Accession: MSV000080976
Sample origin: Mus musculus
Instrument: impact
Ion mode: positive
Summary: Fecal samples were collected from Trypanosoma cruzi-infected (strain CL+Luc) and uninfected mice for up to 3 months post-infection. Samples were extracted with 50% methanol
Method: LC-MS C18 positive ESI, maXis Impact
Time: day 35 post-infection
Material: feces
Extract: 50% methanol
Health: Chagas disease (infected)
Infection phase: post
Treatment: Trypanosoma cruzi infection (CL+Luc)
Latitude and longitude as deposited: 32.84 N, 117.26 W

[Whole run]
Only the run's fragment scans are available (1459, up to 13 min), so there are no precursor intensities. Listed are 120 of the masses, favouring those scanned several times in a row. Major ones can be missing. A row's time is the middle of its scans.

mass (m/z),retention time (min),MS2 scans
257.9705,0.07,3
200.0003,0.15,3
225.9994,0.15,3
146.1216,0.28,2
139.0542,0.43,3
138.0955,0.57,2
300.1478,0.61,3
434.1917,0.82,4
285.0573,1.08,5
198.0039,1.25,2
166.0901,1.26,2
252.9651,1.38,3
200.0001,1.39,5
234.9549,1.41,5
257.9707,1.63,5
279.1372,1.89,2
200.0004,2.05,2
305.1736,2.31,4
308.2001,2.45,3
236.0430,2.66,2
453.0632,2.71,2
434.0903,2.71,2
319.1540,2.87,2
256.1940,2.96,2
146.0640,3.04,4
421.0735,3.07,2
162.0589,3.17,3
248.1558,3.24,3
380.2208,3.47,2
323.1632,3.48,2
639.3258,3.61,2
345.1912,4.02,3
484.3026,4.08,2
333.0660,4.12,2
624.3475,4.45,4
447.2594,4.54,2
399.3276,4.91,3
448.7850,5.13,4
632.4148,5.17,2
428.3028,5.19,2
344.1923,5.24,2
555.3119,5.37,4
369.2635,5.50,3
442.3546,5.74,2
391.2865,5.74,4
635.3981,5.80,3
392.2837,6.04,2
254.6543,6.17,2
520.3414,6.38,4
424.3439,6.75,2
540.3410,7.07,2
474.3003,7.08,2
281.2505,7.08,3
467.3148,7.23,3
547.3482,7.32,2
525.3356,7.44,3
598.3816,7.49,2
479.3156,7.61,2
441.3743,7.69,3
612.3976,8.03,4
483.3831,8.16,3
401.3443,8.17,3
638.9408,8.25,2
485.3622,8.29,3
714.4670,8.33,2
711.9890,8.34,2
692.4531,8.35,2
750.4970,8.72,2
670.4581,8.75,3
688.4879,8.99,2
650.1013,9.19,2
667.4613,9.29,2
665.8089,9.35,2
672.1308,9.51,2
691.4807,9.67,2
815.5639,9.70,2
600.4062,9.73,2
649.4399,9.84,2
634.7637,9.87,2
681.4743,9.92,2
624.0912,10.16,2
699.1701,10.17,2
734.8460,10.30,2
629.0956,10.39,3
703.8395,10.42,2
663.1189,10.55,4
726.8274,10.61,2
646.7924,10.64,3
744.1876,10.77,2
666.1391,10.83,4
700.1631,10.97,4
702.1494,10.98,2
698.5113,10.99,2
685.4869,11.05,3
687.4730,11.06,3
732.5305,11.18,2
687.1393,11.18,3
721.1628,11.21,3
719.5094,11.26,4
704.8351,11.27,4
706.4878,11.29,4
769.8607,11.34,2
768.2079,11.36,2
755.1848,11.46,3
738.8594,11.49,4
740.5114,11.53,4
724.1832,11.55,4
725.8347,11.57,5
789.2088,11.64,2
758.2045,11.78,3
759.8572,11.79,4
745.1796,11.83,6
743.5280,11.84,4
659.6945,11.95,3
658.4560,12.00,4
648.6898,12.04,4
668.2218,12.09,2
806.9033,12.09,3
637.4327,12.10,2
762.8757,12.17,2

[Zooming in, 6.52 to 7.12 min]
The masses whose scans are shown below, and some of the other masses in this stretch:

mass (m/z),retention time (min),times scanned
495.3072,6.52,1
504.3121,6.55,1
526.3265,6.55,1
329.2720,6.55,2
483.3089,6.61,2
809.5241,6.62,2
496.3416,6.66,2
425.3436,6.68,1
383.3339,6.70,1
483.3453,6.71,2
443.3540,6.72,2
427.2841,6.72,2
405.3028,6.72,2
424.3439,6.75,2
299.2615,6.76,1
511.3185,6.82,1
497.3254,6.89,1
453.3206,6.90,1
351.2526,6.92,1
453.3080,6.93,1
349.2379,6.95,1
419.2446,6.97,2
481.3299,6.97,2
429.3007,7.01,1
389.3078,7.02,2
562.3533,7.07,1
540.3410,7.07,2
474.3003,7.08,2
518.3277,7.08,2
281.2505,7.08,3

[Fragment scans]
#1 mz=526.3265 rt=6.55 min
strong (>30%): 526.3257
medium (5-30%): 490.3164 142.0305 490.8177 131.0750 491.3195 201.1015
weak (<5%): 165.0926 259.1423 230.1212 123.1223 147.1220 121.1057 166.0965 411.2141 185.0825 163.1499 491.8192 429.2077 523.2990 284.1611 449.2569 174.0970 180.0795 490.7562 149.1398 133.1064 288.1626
No annotation.

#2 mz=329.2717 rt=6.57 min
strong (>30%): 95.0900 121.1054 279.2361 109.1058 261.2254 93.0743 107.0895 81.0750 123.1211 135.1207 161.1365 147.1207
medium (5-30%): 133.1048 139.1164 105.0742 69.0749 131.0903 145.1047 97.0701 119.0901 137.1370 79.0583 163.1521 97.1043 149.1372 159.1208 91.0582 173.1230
Likely formula C19H36O4 ([M+H]+, ion C19H37O4+). Some main peaks are unassigned, so the spectrum may be mixed.

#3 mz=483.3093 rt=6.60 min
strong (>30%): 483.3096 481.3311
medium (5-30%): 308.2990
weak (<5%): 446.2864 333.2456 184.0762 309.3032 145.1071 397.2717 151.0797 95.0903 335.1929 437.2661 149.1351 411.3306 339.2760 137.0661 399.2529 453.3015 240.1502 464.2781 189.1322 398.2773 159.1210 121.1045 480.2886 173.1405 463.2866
Ion formula probably C28H44NaO5+. This ion alone may not settle the call.

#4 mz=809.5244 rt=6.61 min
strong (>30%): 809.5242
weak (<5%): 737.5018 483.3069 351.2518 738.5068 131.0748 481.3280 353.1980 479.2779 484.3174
Ion formula probably C39H78NaO15+. This ion alone may not settle the call.

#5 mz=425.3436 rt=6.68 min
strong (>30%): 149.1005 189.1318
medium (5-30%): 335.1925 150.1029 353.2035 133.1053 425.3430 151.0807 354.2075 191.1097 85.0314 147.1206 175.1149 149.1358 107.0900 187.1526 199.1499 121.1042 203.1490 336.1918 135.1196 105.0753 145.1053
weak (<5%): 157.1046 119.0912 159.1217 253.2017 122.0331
Ion formula probably C29H45O2+. Some main peaks are unassigned, so the spectrum may be mixed.

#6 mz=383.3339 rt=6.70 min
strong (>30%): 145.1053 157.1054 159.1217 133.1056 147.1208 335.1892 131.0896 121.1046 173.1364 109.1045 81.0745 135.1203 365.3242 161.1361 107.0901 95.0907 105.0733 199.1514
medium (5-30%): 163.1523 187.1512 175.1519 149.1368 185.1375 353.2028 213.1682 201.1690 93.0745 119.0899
Composition C27H43O+; not identified further. Some main peaks are unassigned, so the spectrum may be mixed.

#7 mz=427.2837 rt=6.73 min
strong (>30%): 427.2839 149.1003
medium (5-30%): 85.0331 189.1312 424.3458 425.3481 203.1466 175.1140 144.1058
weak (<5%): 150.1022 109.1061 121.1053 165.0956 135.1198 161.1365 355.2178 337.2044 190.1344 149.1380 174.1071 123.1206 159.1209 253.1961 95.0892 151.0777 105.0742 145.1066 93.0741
Ion formula probably C25H40NaO4+. This ion alone may not settle the call. Some main peaks are unassigned, so the spectrum may be mixed.

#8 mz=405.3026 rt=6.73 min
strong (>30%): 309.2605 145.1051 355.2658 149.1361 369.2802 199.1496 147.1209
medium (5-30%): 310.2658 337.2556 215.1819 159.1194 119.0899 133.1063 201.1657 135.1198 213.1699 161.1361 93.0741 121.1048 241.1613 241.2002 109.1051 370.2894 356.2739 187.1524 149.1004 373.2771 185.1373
Composition C25H41O4+; not identified further. This scan alone may not settle the call.

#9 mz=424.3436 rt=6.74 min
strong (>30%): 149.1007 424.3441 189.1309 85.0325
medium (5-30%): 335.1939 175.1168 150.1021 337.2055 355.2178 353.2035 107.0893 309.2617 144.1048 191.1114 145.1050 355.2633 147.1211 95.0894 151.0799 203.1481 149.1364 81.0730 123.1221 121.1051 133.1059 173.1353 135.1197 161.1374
Ion formula probably C25H46NO4+. This scan alone may not settle the call. Some main peaks are unassigned, so the spectrum may be mixed.

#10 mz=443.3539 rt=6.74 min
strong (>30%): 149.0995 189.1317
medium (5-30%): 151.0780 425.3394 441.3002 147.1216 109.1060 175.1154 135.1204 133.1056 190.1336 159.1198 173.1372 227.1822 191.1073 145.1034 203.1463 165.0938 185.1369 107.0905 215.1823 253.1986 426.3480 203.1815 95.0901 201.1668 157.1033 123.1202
Ion formula probably C29H47O3+. This scan alone may not settle the call. Some main peaks are unassigned, so the spectrum may be mixed.

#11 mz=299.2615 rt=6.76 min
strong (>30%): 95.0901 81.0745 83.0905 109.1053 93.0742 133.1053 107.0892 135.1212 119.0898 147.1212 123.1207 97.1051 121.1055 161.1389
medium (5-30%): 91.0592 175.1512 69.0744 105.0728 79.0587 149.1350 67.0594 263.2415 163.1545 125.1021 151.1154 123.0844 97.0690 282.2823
Composition C18H35O3+; not identified further. This scan alone may not settle the call. Some main peaks are unassigned, so the spectrum may be mixed.

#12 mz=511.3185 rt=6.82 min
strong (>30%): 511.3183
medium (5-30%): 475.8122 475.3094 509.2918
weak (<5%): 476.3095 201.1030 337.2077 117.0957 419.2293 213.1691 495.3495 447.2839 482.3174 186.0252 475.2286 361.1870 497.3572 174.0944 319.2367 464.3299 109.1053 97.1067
Ion formula probably C26H49NaO6P+. This ion alone may not settle the call.

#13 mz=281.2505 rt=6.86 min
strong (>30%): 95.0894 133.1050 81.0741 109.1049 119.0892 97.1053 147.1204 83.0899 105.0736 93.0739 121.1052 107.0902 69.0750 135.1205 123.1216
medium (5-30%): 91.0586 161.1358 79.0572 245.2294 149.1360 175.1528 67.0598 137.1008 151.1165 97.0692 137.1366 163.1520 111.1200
Composition C18H33O2+; not identified further. Some main peaks are unassigned, so the spectrum may be mixed.

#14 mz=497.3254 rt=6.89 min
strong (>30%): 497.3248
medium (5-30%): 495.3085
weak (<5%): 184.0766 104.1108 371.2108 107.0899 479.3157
Formula candidates: C26H45N2O7+ 0.43.

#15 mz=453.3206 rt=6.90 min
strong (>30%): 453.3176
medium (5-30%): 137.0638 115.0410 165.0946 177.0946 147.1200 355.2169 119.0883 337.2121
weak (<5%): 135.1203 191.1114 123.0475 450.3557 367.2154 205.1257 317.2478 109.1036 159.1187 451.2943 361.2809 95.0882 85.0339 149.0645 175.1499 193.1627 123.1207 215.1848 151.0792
Composition C24H46NaO6+; not identified further. This scan alone may not settle the call.

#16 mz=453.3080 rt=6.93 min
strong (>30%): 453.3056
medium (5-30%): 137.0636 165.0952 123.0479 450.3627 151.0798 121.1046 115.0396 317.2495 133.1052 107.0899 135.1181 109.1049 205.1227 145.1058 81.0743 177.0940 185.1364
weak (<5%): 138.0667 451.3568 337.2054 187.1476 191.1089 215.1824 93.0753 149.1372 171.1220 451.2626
Not annotated.

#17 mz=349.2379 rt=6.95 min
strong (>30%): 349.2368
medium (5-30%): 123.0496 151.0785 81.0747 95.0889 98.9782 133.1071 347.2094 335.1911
Composition C21H33O4+; not identified further. This scan alone may not settle the call.

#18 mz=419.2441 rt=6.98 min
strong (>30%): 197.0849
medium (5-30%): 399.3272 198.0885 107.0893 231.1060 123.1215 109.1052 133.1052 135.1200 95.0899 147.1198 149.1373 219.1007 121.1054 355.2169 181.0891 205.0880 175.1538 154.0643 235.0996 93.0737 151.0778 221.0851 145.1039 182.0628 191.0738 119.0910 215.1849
Ion formula probably C24H35O6+. This scan alone may not settle the call. Some main peaks are unassigned, so the spectrum may be mixed.

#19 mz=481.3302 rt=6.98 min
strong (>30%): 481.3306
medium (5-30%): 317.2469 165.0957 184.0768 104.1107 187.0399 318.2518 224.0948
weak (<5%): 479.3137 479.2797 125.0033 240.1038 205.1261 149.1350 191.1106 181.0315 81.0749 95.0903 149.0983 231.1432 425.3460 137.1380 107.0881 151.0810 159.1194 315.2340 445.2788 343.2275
No annotation.

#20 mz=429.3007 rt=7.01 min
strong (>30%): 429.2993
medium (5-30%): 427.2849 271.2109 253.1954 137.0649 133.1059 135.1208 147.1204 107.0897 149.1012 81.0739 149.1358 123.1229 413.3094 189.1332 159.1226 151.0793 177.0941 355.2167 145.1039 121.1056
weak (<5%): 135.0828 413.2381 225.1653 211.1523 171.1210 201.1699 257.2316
Ion formula probably C27H41O4+.

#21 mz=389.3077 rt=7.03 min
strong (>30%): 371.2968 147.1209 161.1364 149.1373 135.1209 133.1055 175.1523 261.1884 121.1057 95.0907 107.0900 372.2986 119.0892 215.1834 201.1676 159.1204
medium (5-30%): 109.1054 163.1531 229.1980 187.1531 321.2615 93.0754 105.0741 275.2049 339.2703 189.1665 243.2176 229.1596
Composition C25H41O3+; not identified further. This scan alone may not settle the call. Some main peaks are unassigned, so the spectrum may be mixed.

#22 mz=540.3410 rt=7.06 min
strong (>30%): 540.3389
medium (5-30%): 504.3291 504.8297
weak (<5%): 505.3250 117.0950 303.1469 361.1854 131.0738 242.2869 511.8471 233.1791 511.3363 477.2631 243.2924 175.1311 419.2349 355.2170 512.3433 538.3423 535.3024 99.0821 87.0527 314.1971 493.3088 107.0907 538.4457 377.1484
Losses from the precursor: CO to 512.3433.

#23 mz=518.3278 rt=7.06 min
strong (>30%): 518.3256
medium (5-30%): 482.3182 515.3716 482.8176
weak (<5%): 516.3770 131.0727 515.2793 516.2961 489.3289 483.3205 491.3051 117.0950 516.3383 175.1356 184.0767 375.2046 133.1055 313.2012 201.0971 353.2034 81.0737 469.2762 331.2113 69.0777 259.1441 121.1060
Ion formula probably C26H49NO7P+. This scan alone may not settle the call.

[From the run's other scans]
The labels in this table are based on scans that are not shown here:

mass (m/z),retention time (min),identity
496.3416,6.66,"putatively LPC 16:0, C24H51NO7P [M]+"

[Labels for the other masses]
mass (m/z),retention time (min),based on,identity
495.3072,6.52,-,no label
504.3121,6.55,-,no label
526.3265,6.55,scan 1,no label
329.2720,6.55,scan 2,probably C19H36O4 [M+H]+ (the spectrum may be mixed)
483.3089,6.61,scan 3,tentatively C28H44NaO5+
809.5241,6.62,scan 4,tentatively C39H78NaO15+
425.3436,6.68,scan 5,tentatively C29H45O2+ (the spectrum may be mixed)
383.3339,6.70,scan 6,probably C27H43O+ (the spectrum may be mixed)
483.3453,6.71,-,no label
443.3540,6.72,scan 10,tentatively C29H47O3+ (the spectrum may be mixed)
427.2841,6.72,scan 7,tentatively C25H40NaO4+ (the spectrum may be mixed)
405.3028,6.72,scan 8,probably C25H41O4+
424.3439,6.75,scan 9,tentatively C25H46NO4+ (the spectrum may be mixed)
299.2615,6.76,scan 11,probably C18H35O3+ (the spectrum may be mixed)
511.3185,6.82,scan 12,tentatively C26H49NaO6P+
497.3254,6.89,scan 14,no label
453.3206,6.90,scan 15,probably C24H46NaO6+
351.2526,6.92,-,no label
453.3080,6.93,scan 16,no label
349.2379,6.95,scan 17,probably C21H33O4+
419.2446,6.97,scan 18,tentatively C24H35O6+ (the spectrum may be mixed)
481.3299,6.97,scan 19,no label
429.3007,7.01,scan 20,tentatively C27H41O4+
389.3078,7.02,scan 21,probably C25H41O3+ (the spectrum may be mixed)
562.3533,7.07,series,"probably a PEG-type polymer or detergent, in a series 44.026 Da apart in neutral mass"
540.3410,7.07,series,"probably a PEG-type polymer or detergent, in a series 44.026 Da apart in neutral mass"
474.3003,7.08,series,"probably a PEG-type polymer or detergent, in a series 44.026 Da apart in neutral mass"
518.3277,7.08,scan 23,"tentatively C26H49NO7P+, in a PEG-type series, so probably a contaminant"
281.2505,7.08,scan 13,probably C18H33O2+ (the spectrum may be mixed)